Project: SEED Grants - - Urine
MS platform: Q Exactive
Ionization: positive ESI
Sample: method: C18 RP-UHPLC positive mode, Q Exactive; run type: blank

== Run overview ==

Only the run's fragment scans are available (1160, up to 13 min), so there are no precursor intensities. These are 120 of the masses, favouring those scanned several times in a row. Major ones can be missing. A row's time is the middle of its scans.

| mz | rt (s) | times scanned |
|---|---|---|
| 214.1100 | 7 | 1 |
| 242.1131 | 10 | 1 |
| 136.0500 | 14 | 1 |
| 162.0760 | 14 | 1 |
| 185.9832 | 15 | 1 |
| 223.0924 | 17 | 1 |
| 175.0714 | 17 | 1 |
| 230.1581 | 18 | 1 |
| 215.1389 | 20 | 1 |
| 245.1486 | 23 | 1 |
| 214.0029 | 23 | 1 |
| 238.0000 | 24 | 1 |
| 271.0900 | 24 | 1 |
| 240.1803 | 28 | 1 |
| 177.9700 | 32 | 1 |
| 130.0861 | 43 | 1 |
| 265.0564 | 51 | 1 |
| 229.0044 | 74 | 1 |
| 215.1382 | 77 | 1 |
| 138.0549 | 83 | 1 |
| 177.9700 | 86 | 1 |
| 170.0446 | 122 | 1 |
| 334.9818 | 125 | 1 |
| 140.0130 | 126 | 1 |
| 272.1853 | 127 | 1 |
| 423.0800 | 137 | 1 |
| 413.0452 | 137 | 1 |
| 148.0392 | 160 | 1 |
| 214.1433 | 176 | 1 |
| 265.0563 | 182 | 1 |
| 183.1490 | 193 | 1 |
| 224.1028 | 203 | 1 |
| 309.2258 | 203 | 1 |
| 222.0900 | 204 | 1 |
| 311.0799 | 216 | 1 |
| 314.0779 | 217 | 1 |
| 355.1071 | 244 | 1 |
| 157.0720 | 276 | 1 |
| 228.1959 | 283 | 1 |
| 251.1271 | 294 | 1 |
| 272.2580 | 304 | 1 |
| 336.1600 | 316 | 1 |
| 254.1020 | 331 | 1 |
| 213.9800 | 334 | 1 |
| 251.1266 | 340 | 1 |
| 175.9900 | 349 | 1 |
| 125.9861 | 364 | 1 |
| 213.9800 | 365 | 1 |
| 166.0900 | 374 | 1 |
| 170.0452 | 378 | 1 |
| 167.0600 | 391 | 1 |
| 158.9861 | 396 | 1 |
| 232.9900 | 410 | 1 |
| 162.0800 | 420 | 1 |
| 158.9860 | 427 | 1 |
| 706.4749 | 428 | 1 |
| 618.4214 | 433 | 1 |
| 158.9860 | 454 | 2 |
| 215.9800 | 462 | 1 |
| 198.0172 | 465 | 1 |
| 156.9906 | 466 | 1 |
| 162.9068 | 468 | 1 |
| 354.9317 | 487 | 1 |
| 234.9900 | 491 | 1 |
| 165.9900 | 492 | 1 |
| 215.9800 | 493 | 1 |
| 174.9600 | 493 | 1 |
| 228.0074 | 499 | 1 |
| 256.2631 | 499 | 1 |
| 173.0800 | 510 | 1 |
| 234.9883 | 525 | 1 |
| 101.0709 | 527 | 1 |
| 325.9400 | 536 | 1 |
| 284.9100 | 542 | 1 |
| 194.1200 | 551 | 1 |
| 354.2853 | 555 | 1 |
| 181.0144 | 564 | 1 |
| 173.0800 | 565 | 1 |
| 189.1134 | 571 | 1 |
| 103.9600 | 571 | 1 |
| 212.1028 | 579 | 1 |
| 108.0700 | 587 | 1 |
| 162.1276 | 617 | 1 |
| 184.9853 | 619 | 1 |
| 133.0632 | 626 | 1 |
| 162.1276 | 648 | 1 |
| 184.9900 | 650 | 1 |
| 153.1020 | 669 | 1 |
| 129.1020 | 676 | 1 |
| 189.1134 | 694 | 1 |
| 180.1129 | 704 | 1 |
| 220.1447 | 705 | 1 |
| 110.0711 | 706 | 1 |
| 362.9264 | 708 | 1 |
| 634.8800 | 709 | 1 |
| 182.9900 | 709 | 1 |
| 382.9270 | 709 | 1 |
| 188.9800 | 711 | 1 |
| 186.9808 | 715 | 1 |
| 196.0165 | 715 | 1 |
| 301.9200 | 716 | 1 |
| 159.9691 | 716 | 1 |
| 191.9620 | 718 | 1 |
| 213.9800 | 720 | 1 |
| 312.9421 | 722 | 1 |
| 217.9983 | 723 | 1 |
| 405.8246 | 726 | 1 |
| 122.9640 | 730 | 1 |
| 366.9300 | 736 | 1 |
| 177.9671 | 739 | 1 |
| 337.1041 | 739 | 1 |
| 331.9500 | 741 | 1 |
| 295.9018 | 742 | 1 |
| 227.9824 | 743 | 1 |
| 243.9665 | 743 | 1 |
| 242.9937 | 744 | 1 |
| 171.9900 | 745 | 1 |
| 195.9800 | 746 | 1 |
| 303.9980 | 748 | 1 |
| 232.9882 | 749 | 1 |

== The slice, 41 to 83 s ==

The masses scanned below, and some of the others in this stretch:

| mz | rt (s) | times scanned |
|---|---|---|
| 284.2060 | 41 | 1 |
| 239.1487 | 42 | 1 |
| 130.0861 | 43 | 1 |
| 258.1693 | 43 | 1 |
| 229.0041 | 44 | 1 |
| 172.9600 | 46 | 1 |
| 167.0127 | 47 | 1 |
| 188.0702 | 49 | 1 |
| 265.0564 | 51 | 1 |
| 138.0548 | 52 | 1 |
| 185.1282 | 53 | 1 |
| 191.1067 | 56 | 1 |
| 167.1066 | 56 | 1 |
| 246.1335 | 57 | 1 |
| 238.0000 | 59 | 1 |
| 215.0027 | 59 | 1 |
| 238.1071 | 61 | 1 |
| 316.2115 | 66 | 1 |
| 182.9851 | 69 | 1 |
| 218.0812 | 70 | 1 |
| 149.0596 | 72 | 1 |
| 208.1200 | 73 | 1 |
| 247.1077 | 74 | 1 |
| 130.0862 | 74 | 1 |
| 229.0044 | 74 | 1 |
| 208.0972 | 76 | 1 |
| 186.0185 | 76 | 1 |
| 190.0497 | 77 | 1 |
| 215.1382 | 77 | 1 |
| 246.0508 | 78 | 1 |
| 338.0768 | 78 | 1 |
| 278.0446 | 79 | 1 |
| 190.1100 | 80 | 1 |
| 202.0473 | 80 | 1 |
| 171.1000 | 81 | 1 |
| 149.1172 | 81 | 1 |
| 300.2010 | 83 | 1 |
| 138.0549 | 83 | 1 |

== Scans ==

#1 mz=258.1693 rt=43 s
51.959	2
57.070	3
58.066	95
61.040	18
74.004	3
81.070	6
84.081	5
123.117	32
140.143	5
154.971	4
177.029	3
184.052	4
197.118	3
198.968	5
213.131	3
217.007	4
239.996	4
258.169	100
Likely formula C13H23NO4 ([M+H]+, ion C13H24NO4+).
Annotated peaks: 58.066: C3H8N+; 81.070: C6H9+; 84.081: C5H10N+; 123.117: C9H15+; 140.143: C9H18N+; 258.169: C13H24NO4+ (precursor)
Candidates for C13H23NO4 [M+H]+, with the chance of each: 4-oxo-4-(2,2,6,6-tetramethylpiperidin-4-yl)oxybutanoic acid, CC1(C)CC(OC(=O)CCC(=O)O)CC(C)(C)N1, p=39%; COC(=O)CC(=O)OC1CC(C)(C)NC(C)(C)C1, p=7%; not listed, p=54%

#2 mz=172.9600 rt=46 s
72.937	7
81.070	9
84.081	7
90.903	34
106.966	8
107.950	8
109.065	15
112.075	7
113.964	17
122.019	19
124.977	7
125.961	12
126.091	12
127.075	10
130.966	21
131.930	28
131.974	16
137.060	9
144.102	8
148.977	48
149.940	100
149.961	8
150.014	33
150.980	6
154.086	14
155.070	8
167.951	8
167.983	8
Likely inorganic or metal-containing ion.

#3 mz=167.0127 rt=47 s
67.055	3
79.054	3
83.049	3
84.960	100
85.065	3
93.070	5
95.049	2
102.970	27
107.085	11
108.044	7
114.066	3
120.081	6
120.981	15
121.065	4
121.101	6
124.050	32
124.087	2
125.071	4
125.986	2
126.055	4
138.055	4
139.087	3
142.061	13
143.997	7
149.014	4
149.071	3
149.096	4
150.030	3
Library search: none. No formula scored well.

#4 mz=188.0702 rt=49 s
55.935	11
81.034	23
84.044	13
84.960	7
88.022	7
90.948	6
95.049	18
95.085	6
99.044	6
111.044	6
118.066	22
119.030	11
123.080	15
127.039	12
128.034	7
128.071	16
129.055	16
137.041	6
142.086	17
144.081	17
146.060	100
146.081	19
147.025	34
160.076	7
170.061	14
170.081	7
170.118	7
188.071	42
Composition C11H10NO2+; not identified further.
Annotated peaks: 81.034: C5H5O+; 84.044: C4H6NO+; 95.049: C6H7O+ (C5H3NO lost); 99.044: C5H7O2+ (C6H3N lost); 111.044: C6H7O2+ (C5H3N lost); 118.066: C8H8N+ (C3H2O2 lost); 144.081: C10H10N+ (CO2 lost); 146.060: C9H8NO+ (C2H2O lost); 160.076: C10H10NO+ (CO lost); 170.061: C11H8NO+ (H2O lost); 188.071: C11H10NO2+ (precursor)

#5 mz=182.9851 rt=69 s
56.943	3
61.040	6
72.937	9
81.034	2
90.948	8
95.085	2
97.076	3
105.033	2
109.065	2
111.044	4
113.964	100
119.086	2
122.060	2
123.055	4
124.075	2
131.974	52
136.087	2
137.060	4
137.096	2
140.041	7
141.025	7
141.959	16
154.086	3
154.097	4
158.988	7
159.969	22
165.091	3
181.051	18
Likely inorganic or metal-containing ion.

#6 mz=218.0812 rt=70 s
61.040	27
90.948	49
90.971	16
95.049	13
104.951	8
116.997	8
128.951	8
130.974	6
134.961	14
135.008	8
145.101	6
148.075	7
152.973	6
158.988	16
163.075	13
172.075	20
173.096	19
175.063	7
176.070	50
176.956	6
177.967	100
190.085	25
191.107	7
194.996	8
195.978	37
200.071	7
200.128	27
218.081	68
Tentative composition C12H12NO3+. Much of the strong signal is not assigned to this ion.

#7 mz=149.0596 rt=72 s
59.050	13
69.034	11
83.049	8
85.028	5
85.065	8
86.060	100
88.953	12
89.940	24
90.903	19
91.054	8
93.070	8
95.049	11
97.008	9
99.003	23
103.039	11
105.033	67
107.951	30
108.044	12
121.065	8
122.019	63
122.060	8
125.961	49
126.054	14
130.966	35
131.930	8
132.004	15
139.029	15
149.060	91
Composition C9H9O2+; not identified further. This scan alone may not settle the call. Much of the strong signal is not assigned to this ion.

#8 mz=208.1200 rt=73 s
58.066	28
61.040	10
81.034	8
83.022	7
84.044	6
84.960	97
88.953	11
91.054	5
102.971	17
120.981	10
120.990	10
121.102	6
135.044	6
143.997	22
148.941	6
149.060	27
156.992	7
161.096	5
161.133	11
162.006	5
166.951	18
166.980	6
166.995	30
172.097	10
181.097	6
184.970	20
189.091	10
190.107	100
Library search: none. No formula scored well. By mass alone: 58.066 C3H8N+.

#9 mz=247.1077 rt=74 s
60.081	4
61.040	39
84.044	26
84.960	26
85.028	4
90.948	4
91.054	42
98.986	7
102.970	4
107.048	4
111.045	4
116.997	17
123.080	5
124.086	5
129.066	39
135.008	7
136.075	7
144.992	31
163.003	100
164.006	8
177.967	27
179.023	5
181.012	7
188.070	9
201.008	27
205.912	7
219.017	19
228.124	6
Composition C13H15N2O3+; not identified further. Much of the strong signal is not assigned to this ion.

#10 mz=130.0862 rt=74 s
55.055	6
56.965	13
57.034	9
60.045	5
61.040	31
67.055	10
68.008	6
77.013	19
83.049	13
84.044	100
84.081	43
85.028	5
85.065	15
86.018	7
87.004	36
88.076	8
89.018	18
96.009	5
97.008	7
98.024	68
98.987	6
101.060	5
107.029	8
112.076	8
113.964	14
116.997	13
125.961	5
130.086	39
Likely formula C6H11NO2 ([M+H]+, ion C6H12NO2+).

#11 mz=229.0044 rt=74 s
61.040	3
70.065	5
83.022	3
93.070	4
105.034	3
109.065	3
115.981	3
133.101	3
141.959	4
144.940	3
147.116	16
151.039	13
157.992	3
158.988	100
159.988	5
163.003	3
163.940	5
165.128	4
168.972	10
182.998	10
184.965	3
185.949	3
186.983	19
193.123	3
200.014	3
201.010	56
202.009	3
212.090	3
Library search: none. No formula scored well. Mass differences fit CO to 201.010.

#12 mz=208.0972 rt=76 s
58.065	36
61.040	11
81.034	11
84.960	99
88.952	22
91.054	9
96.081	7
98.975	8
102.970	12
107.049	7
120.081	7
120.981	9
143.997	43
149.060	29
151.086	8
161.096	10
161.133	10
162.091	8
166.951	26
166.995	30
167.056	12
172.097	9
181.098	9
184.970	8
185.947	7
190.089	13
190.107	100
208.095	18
Tentative composition C11H14NO3+. This scan alone may not settle the call. Much of the strong signal is not assigned to this ion.

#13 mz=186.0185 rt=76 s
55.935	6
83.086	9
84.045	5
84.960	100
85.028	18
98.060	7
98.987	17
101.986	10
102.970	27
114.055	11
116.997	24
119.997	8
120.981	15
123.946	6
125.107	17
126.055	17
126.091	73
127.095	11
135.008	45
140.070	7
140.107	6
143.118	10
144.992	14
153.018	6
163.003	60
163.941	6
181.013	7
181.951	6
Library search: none. No formula scored well.

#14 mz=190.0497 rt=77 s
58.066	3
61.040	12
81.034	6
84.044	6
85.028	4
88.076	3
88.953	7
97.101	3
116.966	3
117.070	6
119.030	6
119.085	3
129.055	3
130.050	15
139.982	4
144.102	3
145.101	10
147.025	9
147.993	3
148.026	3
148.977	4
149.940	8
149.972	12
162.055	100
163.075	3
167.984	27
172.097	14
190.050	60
Likely formula C10H7NO3 ([M+H]+, ion C10H8NO3+).
Annotated peaks: 81.034: C5H5O+; 162.055: C9H8NO2+ (CO lost); 190.050: C10H8NO3+ (precursor)
Candidates for C10H7NO3 [M+H]+, with the chance of each: Kynurenic acid, O=C(O)c1cc(=O)c2ccccc2[nH]1, p=34%; (8-hydroxyquinolin-2-yl) formate, O=COc1ccc2cccc(O)c2n1, p=10%; 4-acetyl-1,3-benzoxazole-2-carbaldehyde, CC(=O)c1cccc2oc(C=O)nc12, p=6%; not listed, p=50%

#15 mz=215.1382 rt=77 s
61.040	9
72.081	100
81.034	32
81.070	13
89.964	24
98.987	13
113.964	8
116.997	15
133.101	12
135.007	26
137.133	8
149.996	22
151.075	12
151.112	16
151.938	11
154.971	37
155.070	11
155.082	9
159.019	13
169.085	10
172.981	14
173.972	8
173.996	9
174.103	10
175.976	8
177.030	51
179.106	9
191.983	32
Composition C10H19N2O3+; not identified further. This scan alone may not settle the call. Much of the strong signal is not assigned to this ion.

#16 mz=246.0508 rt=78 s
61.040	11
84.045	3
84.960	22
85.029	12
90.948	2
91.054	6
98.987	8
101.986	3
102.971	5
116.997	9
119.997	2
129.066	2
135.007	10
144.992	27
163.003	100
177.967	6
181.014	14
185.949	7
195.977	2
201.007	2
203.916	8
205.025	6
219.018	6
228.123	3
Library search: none. Tentative formulas, best first: C11H8N3O4+ 0.13. By mass alone: 91.054 C7H7+, 85.029 C4H5O2+.

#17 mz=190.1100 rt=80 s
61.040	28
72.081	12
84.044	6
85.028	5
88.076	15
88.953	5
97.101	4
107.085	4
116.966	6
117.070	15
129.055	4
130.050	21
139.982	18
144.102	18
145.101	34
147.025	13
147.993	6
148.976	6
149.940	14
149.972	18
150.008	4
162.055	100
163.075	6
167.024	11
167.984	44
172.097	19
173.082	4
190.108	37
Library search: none. No formula scored well. By mass alone: 145.101 C11H13+, 117.070 C9H9+, 72.081 C4H10N+.

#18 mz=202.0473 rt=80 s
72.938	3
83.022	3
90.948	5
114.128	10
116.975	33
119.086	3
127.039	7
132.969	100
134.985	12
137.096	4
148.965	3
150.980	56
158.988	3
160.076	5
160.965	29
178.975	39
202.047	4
Composition C9H9NNaO3+; not identified further. This ion alone may not settle the call. Much of the strong signal is not assigned to this ion.

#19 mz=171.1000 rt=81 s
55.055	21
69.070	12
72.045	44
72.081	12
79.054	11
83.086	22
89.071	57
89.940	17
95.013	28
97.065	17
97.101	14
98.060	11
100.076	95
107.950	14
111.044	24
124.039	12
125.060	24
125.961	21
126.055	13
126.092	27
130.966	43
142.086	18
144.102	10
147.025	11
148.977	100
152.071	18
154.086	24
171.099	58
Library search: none. No formula scored well. By mass alone: 142.086 C7H12NO2+, 126.092 C7H12NO+, 126.055 C6H8NO2+, 125.060 C7H9O2+, 111.044 C6H7O2+, 100.076 C5H10NO+, 98.060 C5H8NO+, 97.101 C7H13+, 83.086 C6H11+, 79.054 C6H7+, 69.070 C5H9+.

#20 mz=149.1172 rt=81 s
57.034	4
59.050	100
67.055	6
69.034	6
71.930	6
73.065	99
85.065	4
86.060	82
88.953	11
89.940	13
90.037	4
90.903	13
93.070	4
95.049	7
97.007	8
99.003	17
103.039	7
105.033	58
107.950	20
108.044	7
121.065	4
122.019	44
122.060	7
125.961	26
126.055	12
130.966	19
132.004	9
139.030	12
Likely formula C7H16O3 ([M+H]+, ion C7H17O3+).

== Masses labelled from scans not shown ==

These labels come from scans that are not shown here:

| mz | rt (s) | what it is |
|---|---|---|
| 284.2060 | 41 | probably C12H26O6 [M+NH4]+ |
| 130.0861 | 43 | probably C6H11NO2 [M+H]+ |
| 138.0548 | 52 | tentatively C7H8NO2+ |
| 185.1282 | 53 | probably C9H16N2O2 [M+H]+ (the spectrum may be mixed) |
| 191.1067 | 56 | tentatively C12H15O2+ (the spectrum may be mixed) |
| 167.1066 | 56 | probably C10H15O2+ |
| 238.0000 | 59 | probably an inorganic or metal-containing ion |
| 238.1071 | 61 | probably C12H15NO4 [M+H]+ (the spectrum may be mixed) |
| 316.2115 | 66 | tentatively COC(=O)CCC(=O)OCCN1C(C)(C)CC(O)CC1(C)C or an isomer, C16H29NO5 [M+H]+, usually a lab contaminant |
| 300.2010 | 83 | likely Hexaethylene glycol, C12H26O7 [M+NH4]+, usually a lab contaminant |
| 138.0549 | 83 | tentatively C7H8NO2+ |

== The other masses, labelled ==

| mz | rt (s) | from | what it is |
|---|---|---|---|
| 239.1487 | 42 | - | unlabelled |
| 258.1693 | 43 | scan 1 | probably C13H23NO4 [M+H]+ |
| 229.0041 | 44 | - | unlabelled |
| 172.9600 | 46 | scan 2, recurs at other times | probably an inorganic or metal-containing ion (perhaps background, or a peak's tail) |
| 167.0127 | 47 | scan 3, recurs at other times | unlabelled (perhaps background, or a peak's tail) |
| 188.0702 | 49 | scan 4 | C11H10NO2+ |
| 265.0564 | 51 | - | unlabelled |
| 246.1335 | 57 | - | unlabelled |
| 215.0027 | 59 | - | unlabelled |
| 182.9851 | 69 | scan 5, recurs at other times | probably an inorganic or metal-containing ion (perhaps background, or a peak's tail) |
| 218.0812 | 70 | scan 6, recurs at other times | tentatively C12H12NO3+ (the spectrum may be mixed) (perhaps background, or a peak's tail) |
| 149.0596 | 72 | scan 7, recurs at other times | probably C9H9O2+ (the spectrum may be mixed) (perhaps background, or a peak's tail) |
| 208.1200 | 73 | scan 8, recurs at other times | unlabelled (perhaps background, or a peak's tail) |
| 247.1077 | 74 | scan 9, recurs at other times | probably C13H15N2O3+ (the spectrum may be mixed) (perhaps background, or a peak's tail) |
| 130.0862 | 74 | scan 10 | probably C6H11NO2 [M+H]+ |
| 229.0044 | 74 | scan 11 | unlabelled |
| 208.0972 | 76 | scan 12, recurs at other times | tentatively C11H14NO3+ (the spectrum may be mixed) (perhaps background, or a peak's tail) |
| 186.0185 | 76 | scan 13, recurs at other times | unlabelled (perhaps background, or a peak's tail) |
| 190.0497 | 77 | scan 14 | probably C10H7NO3 [M+H]+ |
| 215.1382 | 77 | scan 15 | probably C10H19N2O3+ (the spectrum may be mixed) |
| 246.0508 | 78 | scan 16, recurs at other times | unlabelled (perhaps background, or a peak's tail) |
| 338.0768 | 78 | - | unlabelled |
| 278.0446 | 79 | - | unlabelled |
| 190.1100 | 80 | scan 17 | unlabelled |
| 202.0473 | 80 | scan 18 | probably C9H9NNaO3+ (the spectrum may be mixed) |
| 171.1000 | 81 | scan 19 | unlabelled |
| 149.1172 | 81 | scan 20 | probably C7H16O3 [M+H]+ |